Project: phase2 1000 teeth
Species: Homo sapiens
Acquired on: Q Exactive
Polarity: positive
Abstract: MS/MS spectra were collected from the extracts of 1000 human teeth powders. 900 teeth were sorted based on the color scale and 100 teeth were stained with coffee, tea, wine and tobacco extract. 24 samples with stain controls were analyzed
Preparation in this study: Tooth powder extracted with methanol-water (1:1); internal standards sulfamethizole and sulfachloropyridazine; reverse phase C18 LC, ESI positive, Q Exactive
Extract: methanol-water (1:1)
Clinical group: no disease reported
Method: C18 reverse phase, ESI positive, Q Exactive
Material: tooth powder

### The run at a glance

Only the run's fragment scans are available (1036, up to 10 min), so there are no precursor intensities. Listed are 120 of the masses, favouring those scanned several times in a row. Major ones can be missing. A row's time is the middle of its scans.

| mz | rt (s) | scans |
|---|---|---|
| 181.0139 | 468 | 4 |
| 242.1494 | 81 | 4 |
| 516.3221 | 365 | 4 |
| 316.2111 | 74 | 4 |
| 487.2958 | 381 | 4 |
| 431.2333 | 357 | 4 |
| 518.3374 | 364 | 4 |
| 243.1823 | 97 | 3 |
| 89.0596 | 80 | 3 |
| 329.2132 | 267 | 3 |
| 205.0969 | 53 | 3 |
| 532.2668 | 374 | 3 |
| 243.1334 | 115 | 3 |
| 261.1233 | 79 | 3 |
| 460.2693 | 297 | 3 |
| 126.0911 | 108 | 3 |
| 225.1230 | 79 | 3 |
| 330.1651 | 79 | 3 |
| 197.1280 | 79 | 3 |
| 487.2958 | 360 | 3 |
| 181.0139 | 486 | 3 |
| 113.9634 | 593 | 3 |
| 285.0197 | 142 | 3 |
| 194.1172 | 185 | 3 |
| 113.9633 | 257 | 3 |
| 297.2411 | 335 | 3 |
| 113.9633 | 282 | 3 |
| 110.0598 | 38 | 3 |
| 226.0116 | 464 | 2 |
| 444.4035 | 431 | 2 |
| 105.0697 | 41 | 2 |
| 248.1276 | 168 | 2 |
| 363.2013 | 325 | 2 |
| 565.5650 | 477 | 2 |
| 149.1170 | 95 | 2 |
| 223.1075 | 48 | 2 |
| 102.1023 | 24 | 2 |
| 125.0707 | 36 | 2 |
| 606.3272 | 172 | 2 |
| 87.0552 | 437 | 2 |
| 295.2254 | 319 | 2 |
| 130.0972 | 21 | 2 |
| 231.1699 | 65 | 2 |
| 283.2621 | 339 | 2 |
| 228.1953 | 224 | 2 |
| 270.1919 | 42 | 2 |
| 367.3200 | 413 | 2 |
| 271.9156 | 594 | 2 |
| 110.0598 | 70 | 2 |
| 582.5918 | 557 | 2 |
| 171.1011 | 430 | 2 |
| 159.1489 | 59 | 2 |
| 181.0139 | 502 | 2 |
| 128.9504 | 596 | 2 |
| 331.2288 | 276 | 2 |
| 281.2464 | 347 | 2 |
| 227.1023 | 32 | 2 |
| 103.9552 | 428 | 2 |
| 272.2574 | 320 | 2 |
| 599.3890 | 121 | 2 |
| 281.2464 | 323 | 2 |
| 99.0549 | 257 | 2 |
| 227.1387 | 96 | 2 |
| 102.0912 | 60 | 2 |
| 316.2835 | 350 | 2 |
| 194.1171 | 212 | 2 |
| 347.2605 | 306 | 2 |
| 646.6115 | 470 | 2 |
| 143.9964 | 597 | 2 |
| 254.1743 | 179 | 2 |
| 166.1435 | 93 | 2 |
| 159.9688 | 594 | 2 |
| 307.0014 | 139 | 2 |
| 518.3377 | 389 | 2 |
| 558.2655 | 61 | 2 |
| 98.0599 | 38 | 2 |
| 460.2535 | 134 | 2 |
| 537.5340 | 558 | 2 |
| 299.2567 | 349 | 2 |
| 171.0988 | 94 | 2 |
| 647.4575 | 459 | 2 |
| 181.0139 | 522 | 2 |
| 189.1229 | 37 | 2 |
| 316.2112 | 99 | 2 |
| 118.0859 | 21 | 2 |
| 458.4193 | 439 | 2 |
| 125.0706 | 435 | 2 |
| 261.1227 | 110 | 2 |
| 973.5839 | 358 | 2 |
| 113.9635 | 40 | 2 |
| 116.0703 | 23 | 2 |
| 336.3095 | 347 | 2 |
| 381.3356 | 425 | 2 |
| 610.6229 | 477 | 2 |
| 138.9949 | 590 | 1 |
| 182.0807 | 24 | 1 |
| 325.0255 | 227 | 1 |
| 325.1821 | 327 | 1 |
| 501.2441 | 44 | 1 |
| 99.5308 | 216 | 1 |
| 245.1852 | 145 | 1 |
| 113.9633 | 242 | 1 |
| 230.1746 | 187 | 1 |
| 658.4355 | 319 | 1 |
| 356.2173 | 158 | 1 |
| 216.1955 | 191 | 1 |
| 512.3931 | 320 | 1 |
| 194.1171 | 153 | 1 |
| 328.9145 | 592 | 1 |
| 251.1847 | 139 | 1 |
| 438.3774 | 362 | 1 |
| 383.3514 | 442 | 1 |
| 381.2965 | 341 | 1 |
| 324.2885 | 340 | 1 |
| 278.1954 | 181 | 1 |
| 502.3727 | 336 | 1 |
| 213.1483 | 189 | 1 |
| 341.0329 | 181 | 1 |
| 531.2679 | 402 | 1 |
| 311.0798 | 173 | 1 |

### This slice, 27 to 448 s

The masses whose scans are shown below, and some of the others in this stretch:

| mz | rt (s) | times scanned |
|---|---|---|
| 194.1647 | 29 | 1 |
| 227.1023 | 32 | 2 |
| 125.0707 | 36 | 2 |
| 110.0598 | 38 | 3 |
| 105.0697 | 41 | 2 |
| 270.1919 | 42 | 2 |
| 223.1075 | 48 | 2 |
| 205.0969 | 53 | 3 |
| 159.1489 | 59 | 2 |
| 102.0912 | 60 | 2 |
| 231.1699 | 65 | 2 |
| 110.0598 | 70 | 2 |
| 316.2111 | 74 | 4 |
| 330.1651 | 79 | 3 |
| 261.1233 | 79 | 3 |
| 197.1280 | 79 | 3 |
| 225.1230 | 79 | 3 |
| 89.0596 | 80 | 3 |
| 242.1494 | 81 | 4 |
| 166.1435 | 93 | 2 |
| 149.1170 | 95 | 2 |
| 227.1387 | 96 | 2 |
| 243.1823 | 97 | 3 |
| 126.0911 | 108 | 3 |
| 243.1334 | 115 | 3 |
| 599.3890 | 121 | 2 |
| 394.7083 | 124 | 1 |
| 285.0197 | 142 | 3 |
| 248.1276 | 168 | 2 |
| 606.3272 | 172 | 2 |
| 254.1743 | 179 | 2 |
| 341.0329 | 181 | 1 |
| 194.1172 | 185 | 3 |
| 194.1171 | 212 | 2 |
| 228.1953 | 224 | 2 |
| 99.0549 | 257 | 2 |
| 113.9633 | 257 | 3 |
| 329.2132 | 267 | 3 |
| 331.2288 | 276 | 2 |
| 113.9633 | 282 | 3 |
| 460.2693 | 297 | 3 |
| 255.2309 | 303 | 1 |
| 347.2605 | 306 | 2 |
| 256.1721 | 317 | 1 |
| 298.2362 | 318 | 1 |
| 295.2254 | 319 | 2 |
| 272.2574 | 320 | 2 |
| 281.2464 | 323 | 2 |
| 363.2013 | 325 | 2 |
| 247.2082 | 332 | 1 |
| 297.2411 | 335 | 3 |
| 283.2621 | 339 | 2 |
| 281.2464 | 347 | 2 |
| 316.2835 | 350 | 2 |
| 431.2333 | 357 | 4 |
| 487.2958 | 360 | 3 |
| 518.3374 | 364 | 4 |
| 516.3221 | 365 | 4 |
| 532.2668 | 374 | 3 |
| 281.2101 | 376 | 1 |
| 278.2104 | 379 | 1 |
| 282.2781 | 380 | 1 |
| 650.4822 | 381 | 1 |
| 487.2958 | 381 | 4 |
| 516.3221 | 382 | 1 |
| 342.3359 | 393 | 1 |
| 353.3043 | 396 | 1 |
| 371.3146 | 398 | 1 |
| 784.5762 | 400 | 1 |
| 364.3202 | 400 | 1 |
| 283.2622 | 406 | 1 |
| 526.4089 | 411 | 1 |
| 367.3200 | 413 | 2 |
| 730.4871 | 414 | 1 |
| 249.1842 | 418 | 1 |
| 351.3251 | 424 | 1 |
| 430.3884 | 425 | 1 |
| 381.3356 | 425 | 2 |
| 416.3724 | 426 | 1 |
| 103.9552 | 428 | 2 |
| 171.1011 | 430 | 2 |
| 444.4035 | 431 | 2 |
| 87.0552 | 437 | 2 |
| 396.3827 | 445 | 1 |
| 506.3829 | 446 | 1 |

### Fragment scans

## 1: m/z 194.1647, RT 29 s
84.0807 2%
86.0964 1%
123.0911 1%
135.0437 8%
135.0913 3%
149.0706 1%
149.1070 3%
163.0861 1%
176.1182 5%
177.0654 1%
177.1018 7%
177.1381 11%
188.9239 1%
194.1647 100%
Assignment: Ion C11H20N3+, likely [M+H]+ of C11H19N3; structure open.

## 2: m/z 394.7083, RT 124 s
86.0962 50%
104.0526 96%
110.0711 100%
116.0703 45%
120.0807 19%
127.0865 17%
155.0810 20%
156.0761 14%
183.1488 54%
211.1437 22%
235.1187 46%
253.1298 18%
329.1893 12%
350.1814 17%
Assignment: Small ions: 156.0761 C6H10N3O2+, 120.0807 C8H10N+, 116.0703 C5H10NO2+, 86.0962 C5H12N+.

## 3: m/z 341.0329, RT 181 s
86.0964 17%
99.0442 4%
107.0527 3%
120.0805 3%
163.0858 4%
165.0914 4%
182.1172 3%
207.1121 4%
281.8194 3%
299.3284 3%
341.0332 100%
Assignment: Small ions: 120.0805 C8H10N+, 99.0442 C5H7O2+, 86.0964 C5H12N+.

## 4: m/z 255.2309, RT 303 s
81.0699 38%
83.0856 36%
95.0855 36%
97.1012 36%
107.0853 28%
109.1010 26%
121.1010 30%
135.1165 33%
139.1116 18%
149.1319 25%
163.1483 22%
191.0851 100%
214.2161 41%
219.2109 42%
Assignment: Composition C16H31O2+; not identified further. Class: Fatty Acyls.
Assigned peaks: m/z 81.0699 C6H9+; m/z 83.0856 C6H11+; m/z 95.0855 C7H11+; m/z 97.1012 C7H13+; m/z 107.0853 C8H11+; m/z 109.1010 C8H13+; m/z 121.1010 C9H13+; m/z 135.1165 C10H15+; m/z 139.1116 C9H15O+; m/z 219.2109 C16H27+ (loss of 2 H2O)

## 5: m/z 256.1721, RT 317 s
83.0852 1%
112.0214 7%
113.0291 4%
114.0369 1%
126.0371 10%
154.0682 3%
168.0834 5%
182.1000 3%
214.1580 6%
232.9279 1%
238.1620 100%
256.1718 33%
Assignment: Ion C14H26NOS+, likely [M+H]+ of C14H25NOS; structure open. Class: Azoles.
Assigned peaks: m/z 112.0214 C5H6NS+; m/z 126.0371 C6H8NS+; m/z 168.0834 C9H14NS+ (loss of C5H12O); m/z 238.1620 C14H24NS+ (loss of H2O); m/z 256.1718 C14H26NOS+ (precursor)

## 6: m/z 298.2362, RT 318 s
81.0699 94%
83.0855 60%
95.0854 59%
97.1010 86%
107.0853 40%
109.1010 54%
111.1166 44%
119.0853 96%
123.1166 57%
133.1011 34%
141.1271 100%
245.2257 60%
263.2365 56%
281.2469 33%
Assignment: Composition C17H32NO3+; not identified further.
Assigned peaks: m/z 81.0699 C6H9+; m/z 83.0855 C6H11+; m/z 95.0854 C7H11+; m/z 97.1010 C7H13+; m/z 107.0853 C8H11+; m/z 109.1010 C8H13+; m/z 111.1166 C8H15+; m/z 119.0853 C9H11+; m/z 123.1166 C9H15+; m/z 133.1011 C10H13+; m/z 141.1271 C9H17O+

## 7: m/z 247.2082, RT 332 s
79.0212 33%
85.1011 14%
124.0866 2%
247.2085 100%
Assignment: Composition C14H31OS+; not identified further.
Assigned peaks: m/z 79.0212 C2H7OS+; m/z 85.1011 C6H13+; m/z 247.2085 C14H31OS+ (precursor)

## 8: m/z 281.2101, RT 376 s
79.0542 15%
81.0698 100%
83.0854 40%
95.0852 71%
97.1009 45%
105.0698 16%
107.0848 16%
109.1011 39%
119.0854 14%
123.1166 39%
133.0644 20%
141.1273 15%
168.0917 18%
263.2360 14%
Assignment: Candidate ion formulas, none certain: C17H29O3+, score 0.74. If C17H29O3+: assigned product ions: 141.1273 C9H17O+, 133.0644 C9H9O+, 123.1166 C9H15+, 119.0854 C9H11+, 109.1011 C8H13+, 107.0848 C8H11+, 105.0698 C8H9+, 97.1009 C7H13+, 95.0852 C7H11+, 83.0854 C6H11+, 81.0698 C6H9+, 79.0542 C6H7+.

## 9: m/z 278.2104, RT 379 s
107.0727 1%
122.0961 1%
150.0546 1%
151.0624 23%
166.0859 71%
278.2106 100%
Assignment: [M+H]+, C17H27NO2, CCCCC(CC)COC(=O)c1ccc(N(C)C)cc1, 2-Ethylhexyl 4-(dimethylamino)benzoate [level 2] The isomer Terbucarb (CNC(=O)Oc1c(C(C)(C)C)cc(C)cc1C(C)(C)C) fits about as well.
Assigned peaks: m/z 122.0961 C8H12N+; m/z 150.0546 C8H8NO2+; m/z 151.0624 C8H9NO2+•; m/z 166.0859 C9H12NO2+; m/z 278.2106 C17H28NO2+ (precursor)

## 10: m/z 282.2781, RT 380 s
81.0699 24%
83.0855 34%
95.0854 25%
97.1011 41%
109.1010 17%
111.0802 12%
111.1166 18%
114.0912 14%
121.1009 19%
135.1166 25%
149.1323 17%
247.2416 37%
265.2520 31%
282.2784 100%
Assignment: Lipid FA 18:1 amide (C18H35NO, [M+H]+), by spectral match. The chain is known only by its carbons and double bonds. (fatty acid amide).
Assigned peaks: m/z 81.0699 C6H9+; m/z 83.0855 C6H11+; m/z 95.0854 C7H11+; m/z 97.1011 C7H13+; m/z 109.1010 C8H13+; m/z 111.0802 C7H11O+; m/z 111.1166 C8H15+; m/z 114.0912 C6H12NO+; m/z 121.1009 C9H13+; m/z 135.1166 C10H15+; m/z 149.1323 C11H17+; m/z 247.2416 C18H31+ (loss of H2O + NH3); m/z 265.2520 C18H33O+ (loss of NH3); m/z 282.2784 C18H36NO+ (precursor)

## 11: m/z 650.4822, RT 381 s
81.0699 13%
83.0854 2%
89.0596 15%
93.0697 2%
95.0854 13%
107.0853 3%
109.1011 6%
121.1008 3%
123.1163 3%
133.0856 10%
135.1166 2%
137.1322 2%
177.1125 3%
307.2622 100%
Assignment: Ion C34H68NO10+, likely [M+NH4]+ of C34H64O10; structure open. Class: Fatty Acyls.
Assigned peaks: m/z 81.0699 C6H9+; m/z 95.0854 C7H11+; m/z 109.1011 C8H13+; m/z 307.2622 C20H35O2+
Chance of each structure for C34H64O10 [M+NH4]+: CCCCCC=CCC=CCCCCCCCC(=O)OCCOCCOCCOCCOCCOCCOCCOCCO (in silico), p=0.19; other, p=0.81

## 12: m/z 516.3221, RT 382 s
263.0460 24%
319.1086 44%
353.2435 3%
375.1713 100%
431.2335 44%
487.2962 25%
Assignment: Composition C30H47NO4P+; not identified further. This ion alone may not settle the call.
Assigned peaks: m/z 263.0460 C13H12O4P+; m/z 319.1086 C17H20O4P+; m/z 375.1713 C21H28O4P+; m/z 431.2335 C25H36O4P+ (loss of C5H11N); m/z 487.2962 C29H44O4P+ (loss of CH3N)

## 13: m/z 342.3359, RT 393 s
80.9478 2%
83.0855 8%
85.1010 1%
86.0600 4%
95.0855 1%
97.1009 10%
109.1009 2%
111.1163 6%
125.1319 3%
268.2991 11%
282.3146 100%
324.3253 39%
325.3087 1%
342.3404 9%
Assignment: Ion C21H44NO2+, likely [M+H]+ of C21H43NO2; structure open.
Assigned peaks: m/z 83.0855 C6H11+; m/z 97.1009 C7H13+; m/z 111.1163 C8H15+; m/z 268.2991 C18H38N+ (loss of C3H6O2); m/z 282.3146 C19H40N+ (loss of C2H4O2); m/z 324.3253 C21H42NO+ (loss of H2O)

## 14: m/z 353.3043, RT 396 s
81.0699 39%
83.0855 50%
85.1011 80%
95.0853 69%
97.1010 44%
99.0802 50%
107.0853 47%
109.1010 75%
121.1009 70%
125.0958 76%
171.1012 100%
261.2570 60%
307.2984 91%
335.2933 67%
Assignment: Composition C22H41O3+; not identified further.
Assigned peaks: m/z 81.0699 C6H9+; m/z 83.0855 C6H11+; m/z 85.1011 C6H13+; m/z 95.0853 C7H11+; m/z 97.1010 C7H13+; m/z 99.0802 C6H11O+; m/z 107.0853 C8H11+; m/z 109.1010 C8H13+; m/z 121.1009 C9H13+; m/z 125.0958 C8H13O+; m/z 171.1012 C9H15O3+; m/z 261.2570 C19H33+ (loss of C3H8O3); m/z 307.2984 C21H39O+ (loss of CH2O2); m/z 335.2933 C22H39O2+ (loss of H2O)

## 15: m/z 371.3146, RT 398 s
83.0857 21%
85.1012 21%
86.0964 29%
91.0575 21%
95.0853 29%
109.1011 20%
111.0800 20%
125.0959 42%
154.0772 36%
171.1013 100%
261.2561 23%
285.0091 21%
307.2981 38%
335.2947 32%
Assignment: Best formula C22H42O4 as [M+H]+; not identified further.
Assigned peaks: m/z 83.0857 C6H11+; m/z 85.1012 C6H13+; m/z 95.0853 C7H11+; m/z 109.1011 C8H13+; m/z 111.0800 C7H11O+; m/z 125.0959 C8H13O+; m/z 171.1013 C9H15O3+; m/z 261.2561 C19H33+; m/z 307.2981 C21H39O+ (loss of CH2O2 + H2O); m/z 335.2947 C22H39O2+ (loss of 2 H2O)

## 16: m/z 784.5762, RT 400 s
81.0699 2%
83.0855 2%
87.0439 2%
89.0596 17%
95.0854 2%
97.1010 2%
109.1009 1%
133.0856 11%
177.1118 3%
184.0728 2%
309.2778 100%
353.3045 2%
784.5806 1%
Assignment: Ion C40H82NO13+, likely [M+NH4]+ of C40H78O13; structure open.
Assigned peaks: m/z 89.0596 C4H9O2+; m/z 133.0856 C6H13O3+; m/z 309.2778 C20H37O2+; m/z 784.5806 C40H82NO13+ (precursor)
Chance of each structure for C40H78O13 [M+NH4]+: CCCCCCCCC=CCCCCCCCC(=O)OCCOCCOCCOCCOCCOCCOCCOCCOCCOCCOCCO (in silico), p=0.20; other, p=0.80

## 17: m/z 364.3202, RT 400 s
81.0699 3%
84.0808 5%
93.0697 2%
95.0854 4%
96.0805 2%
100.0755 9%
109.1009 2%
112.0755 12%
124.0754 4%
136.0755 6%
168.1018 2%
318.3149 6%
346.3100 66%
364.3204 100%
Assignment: Ion C23H42NO2+, likely [M+H]+ of C23H41NO2; structure open.
Assigned peaks: m/z 81.0699 C6H9+; m/z 84.0808 C5H10N+; m/z 95.0854 C7H11+; m/z 100.0755 C5H10NO+; m/z 112.0755 C6H10NO+; m/z 124.0754 C7H10NO+; m/z 136.0755 C8H10NO+; m/z 318.3149 C22H40N+ (loss of CH2O2); m/z 346.3100 C23H40NO+ (loss of H2O); m/z 364.3204 C23H42NO2+ (precursor)
Chance of each structure for C23H41NO2 [M+H]+: 4-heptadec-15-enoylazepan-2-one, CC=CCCCCCCCCCCCCCC(=O)C1CCCNC(=O)C1, p=0.23; CCCCCCCCC=CCCCCCCCC(=O)C1CCCNC1=O (in silico), p=0.13; other, p=0.64

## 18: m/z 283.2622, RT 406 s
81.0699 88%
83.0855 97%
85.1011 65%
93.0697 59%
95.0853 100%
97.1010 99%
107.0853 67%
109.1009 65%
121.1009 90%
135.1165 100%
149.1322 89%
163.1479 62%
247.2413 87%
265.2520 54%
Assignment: Composition C18H35O2+; not identified further.
Assigned peaks: m/z 81.0699 C6H9+; m/z 83.0855 C6H11+; m/z 85.1011 C6H13+; m/z 93.0697 C7H9+; m/z 95.0853 C7H11+; m/z 97.1010 C7H13+; m/z 107.0853 C8H11+; m/z 109.1009 C8H13+; m/z 121.1009 C9H13+; m/z 135.1165 C10H15+; m/z 149.1322 C11H17+; m/z 247.2413 C18H31+ (loss of 2 H2O); m/z 265.2520 C18H33O+ (loss of H2O)

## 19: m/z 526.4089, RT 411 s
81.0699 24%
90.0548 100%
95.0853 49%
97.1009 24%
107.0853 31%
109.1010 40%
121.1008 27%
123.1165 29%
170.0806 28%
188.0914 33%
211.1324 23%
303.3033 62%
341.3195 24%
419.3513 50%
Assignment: Composition C30H56NO6+; not identified further.
Assigned peaks: m/z 81.0699 C6H9+; m/z 90.0548 C3H8NO2+; m/z 95.0853 C7H11+; m/z 97.1009 C7H13+; m/z 107.0853 C8H11+; m/z 109.1010 C8H13+; m/z 121.1008 C9H13+; m/z 123.1165 C9H15+; m/z 170.0806 C8H12NO3+; m/z 188.0914 C8H14NO4+; m/z 211.1324 C12H19O3+; m/z 303.3033 C22H39+; m/z 419.3513 C27H47O3+

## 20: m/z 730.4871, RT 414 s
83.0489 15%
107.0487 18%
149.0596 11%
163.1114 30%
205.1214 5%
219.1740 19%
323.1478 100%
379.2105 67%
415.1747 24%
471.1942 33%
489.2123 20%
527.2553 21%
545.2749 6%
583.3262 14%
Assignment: Ion C42H68NO9+, likely [M+NH4]+ of C42H64O9; structure open. Class: Benzene and substituted derivatives.
Assigned peaks: m/z 83.0489 C5H7O+; m/z 107.0487 C7H7O+; m/z 149.0596 C9H9O2+; m/z 163.1114 C11H15O+; m/z 205.1214 C13H17O2+; m/z 219.1740 C15H23O+; m/z 323.1478 C17H23O6+; m/z 379.2105 C21H31O6+; m/z 415.1747 C23H27O7+; m/z 489.2123 C26H33O9+; m/z 545.2749 C30H41O9+
Chance of each structure for C42H64O9 [M+NH4]+: CCC(=O)OCC(CO)(COC(=O)CCc1cc(C(C)(C)C)c(O)c(C(C)(C)C)c1)COC(=O)CCc1cc(C(C)(C)C)c(O)c(C(C)(C)C)c1 (in silico), p=0.12; CC(C)(C)c1cc(CCC(=O)OCC(CO)(COCC2CO2)COC(=O)CCc2cc(C(C)(C)C)c(O)c(C(C)(C)C)c2)cc(C(C)(C)C)c1O (in silico), p=0.08; other, p=0.80

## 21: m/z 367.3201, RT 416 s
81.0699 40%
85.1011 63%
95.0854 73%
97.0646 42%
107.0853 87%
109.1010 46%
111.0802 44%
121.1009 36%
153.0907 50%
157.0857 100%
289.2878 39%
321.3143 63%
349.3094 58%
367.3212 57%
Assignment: Composition C23H43O3+; not identified further.
Assigned peaks: m/z 81.0699 C6H9+; m/z 85.1011 C6H13+; m/z 95.0854 C7H11+; m/z 97.0646 C6H9O+; m/z 107.0853 C8H11+; m/z 109.1010 C8H13+; m/z 111.0802 C7H11O+; m/z 121.1009 C9H13+; m/z 153.0907 C9H13O2+; m/z 157.0857 C8H13O3+; m/z 289.2878 C21H37+ (loss of C2H6O3); m/z 321.3143 C22H41O+ (loss of CH2O2); m/z 349.3094 C23H41O2+ (loss of H2O); m/z 367.3212 C23H43O3+ (precursor)

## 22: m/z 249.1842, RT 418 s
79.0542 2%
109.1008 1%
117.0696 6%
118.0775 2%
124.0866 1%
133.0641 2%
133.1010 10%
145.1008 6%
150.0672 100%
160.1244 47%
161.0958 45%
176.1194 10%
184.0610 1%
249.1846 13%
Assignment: Composition C16H25O2+; not identified further. Possibly formed in the source.
Assigned peaks: m/z 117.0696 C9H9+; m/z 133.1010 C10H13+; m/z 145.1008 C11H13+; m/z 150.0672 C9H10O2+•; m/z 160.1244 C12H16+•; m/z 161.0958 C11H13O+ (loss of C5H12O); m/z 176.1194 C12H16O+•; m/z 249.1846 C16H25O2+ (precursor)

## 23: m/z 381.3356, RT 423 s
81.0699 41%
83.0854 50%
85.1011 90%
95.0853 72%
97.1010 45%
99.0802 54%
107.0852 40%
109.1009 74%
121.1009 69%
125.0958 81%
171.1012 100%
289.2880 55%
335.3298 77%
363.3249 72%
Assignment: Composition C24H45O3+; not identified further.
Assigned peaks: m/z 81.0699 C6H9+; m/z 83.0854 C6H11+; m/z 85.1011 C6H13+; m/z 95.0853 C7H11+; m/z 97.1010 C7H13+; m/z 99.0802 C6H11O+; m/z 107.0852 C8H11+; m/z 109.1009 C8H13+; m/z 121.1009 C9H13+; m/z 125.0958 C8H13O+; m/z 171.1012 C9H15O3+; m/z 289.2880 C21H37+ (loss of C3H8O3); m/z 335.3298 C23H43O+ (loss of CH2O2); m/z 363.3249 C24H43O2+ (loss of H2O)

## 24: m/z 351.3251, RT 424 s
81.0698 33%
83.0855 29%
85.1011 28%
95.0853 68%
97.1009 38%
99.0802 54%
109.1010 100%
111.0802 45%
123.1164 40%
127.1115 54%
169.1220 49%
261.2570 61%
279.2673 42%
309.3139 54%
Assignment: Composition C23H43O2+; not identified further.
Assigned peaks: m/z 81.0698 C6H9+; m/z 83.0855 C6H11+; m/z 85.1011 C6H13+; m/z 95.0853 C7H11+; m/z 97.1009 C7H13+; m/z 99.0802 C6H11O+; m/z 109.1010 C8H13+; m/z 111.0802 C7H11O+; m/z 123.1164 C9H15+; m/z 127.1115 C8H15O+; m/z 169.1220 C10H17O2+; m/z 261.2570 C19H33+ (loss of C4H10O2); m/z 279.2673 C19H35O+ (loss of C4H8O); m/z 309.3139 C21H41O+ (loss of C2H2O)

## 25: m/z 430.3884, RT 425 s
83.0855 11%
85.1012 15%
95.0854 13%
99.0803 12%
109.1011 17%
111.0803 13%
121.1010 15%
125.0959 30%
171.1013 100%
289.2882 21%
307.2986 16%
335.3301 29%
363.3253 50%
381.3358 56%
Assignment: Ion C25H52NO4+, likely [M+NH4]+ of C25H48O4; structure open.
Assigned peaks: m/z 83.0855 C6H11+; m/z 85.1012 C6H13+; m/z 95.0854 C7H11+; m/z 99.0803 C6H11O+; m/z 109.1011 C8H13+; m/z 111.0803 C7H11O+; m/z 121.1010 C9H13+; m/z 125.0959 C8H13O+; m/z 171.1013 C9H15O3+; m/z 335.3301 C23H43O+; m/z 363.3253 C24H43O2+; m/z 381.3358 C24H45O3+

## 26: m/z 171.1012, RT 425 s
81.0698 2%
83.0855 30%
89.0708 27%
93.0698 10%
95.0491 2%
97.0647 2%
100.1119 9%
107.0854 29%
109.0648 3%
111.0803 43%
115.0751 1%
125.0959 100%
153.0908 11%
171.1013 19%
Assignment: Composition C9H15O3+; not identified further.
Assigned peaks: m/z 83.0855 C6H11+ (loss of C3H4O3); m/z 93.0698 C7H9+ (loss of C2H6O3); m/z 107.0854 C8H11+ (loss of CH2O2 + H2O); m/z 111.0803 C7H11O+ (loss of C2H4O2); m/z 125.0959 C8H13O+ (loss of CH2O2); m/z 153.0908 C9H13O2+ (loss of H2O); m/z 171.1013 C9H15O3+ (precursor)

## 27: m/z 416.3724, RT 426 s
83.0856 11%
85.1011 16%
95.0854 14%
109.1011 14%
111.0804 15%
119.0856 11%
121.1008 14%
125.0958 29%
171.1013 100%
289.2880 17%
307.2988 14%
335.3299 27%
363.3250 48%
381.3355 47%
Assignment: Ion C24H50NO4+, likely [M+NH4]+ of C24H46O4; structure open.
Assigned peaks: m/z 83.0856 C6H11+; m/z 85.1011 C6H13+; m/z 95.0854 C7H11+; m/z 109.1011 C8H13+; m/z 111.0804 C7H11O+; m/z 119.0856 C9H11+; m/z 121.1008 C9H13+; m/z 125.0958 C8H13O+; m/z 171.1013 C9H15O3+; m/z 289.2880 C21H37+; m/z 307.2988 C21H39O+; m/z 335.3299 C23H43O+; m/z 363.3250 C24H43O2+ (loss of 2 H2O + NH3); m/z 381.3355 C24H45O3+ (loss of H2O + NH3)

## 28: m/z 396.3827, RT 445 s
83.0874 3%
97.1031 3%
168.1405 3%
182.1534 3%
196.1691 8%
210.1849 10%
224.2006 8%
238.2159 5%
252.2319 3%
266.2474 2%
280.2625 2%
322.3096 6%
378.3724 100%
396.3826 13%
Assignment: Ion C25H50NO2+, likely [M+H]+ of C25H49NO2; structure open.
Assigned peaks: m/z 196.1691 C12H22NO+; m/z 210.1849 C13H24NO+; m/z 224.2006 C14H26NO+; m/z 238.2159 C15H28NO+; m/z 322.3096 C21H40NO+ (loss of C4H10O); m/z 378.3724 C25H48NO+ (loss of H2O); m/z 396.3826 C25H50NO2+ (precursor)

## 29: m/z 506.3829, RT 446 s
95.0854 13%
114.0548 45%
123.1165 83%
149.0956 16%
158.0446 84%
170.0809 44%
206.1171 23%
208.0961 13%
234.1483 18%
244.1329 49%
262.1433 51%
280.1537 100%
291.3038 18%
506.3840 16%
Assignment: Ion formula probably C30H52NO5+.
Assigned peaks: m/z 95.0854 C7H11+; m/z 114.0548 C5H8NO2+; m/z 123.1165 C9H15+; m/z 149.0956 C10H13O+; m/z 158.0446 C6H8NO4+; m/z 170.0809 C8H12NO3+; m/z 206.1171 C12H16NO2+; m/z 208.0961 C11H14NO3+; m/z 234.1483 C14H20NO2+; m/z 244.1329 C15H18NO2+; m/z 262.1433 C15H20NO3+; m/z 280.1537 C15H22NO4+; m/z 291.3038 C21H39+; m/z 506.3840 C30H52NO5+ (precursor)

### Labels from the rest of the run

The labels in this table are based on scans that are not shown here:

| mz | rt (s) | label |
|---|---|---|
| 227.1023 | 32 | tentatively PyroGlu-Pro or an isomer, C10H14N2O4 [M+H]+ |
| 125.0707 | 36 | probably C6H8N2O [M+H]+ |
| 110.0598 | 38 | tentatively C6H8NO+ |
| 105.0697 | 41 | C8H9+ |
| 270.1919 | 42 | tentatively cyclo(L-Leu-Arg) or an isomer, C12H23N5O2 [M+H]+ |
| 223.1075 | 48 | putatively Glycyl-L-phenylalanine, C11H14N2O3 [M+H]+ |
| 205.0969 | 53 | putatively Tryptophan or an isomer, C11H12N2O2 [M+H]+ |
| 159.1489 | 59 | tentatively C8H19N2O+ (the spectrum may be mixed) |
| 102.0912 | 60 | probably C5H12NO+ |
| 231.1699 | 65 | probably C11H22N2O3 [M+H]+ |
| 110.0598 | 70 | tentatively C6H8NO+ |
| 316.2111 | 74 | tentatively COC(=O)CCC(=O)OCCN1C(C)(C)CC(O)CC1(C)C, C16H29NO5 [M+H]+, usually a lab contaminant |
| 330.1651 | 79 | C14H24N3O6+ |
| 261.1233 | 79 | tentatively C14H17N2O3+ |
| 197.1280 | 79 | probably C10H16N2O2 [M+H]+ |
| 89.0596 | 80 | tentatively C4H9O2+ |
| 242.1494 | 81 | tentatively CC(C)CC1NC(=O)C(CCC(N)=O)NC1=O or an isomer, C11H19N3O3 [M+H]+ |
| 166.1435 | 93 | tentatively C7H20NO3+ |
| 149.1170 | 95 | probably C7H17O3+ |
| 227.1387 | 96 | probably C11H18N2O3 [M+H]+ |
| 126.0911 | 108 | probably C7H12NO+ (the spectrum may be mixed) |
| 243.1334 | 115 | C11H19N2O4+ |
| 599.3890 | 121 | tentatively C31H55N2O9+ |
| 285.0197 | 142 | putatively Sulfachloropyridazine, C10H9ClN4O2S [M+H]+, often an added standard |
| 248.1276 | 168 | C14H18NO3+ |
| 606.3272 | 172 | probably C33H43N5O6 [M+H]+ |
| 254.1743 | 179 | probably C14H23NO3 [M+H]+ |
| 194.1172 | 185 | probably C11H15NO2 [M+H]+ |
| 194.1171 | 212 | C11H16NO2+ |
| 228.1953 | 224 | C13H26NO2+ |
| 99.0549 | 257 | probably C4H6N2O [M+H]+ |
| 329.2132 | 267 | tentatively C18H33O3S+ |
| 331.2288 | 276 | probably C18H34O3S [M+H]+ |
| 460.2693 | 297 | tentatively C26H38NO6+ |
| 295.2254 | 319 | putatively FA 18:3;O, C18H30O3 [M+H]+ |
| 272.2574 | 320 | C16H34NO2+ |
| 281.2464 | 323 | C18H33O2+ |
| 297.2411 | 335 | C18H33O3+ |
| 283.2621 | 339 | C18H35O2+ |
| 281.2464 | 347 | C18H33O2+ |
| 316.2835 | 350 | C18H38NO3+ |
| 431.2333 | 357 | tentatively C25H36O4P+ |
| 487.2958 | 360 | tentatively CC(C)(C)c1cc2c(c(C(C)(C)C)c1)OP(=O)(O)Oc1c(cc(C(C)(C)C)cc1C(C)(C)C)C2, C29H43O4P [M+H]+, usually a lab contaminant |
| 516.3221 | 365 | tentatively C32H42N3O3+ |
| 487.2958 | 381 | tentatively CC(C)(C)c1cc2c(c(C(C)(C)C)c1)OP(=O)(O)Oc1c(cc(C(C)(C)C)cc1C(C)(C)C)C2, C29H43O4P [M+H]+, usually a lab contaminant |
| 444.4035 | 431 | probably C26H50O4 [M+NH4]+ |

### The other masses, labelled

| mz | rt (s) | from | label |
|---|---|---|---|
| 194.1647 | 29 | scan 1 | probably C11H19N3 [M+H]+ |
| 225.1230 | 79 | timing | probably [M+H-NH3]+ of the molecule that gives 242.1494 (tentatively CC(C)CC1NC(=O)C(CCC(N)=O)NC1=O or an isomer) |
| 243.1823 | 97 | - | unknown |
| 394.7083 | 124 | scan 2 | unknown |
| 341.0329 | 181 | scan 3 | unknown |
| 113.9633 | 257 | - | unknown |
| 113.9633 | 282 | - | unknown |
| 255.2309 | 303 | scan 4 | C16H31O2+ |
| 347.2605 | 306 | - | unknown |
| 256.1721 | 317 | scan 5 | probably C14H25NOS [M+H]+ |
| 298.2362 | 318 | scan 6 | C17H32NO3+ |
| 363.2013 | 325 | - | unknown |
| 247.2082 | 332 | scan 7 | C14H31OS+ |
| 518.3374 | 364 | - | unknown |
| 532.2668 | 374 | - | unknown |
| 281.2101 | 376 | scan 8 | unknown |
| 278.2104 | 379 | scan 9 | putatively 2-Ethylhexyl 4-(dimethylamino)benzoate or an isomer, C17H27NO2 [M+H]+ |
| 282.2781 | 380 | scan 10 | putatively FA 18:1 amide, C18H35NO [M+H]+, usually a lab contaminant |
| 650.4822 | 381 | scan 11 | probably C34H64O10 [M+NH4]+ |
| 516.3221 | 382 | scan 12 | probably C30H47NO4P+ |
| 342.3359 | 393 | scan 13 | probably C21H43NO2 [M+H]+ |
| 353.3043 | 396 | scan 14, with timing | probably [M+H-H2O]+ of the molecule that gives 371.3146 (C22H42O4) |
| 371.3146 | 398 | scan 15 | probably C22H42O4 [M+H]+ |
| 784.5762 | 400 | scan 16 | probably C40H78O13 [M+NH4]+ |
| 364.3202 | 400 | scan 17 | probably C23H41NO2 [M+H]+ |
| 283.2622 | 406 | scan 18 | C18H35O2+ |
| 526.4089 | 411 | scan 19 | C30H56NO6+ |
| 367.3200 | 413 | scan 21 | C23H43O3+ |
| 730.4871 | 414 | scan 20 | probably C42H64O9 [M+NH4]+ |
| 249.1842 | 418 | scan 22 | C16H25O2+ |
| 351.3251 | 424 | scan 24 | C23H43O2+ |
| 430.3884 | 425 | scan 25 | probably C25H48O4 [M+NH4]+ |
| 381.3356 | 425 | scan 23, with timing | probably [M+H-H2O]+ of the molecule that gives 416.3724 (C24H46O4) |
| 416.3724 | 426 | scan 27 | probably C24H46O4 [M+NH4]+ |
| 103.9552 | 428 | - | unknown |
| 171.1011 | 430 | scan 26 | C9H15O3+ |
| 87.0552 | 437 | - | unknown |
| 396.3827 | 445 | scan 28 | probably C25H49NO2 [M+H]+ |
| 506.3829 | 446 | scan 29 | tentatively C30H52NO5+ |

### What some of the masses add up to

- At 81 s, 2 masses probably come from one molecule, tentatively CC(C)CC1NC(=O)C(CCC(N)=O)NC1=O or an isomer (C11H19N3O3): 242.1494 [M+H]+ and 225.1230 [M+H-NH3]+.
- At 398 s, 2 masses probably come from one molecule, C22H42O4: 371.3146 [M+H]+ and 353.3043 [M+H-H2O]+.
- At 426 s, 2 masses probably come from one molecule, C24H46O4: 416.3724 [M+NH4]+ and 381.3356 [M+H-H2O]+.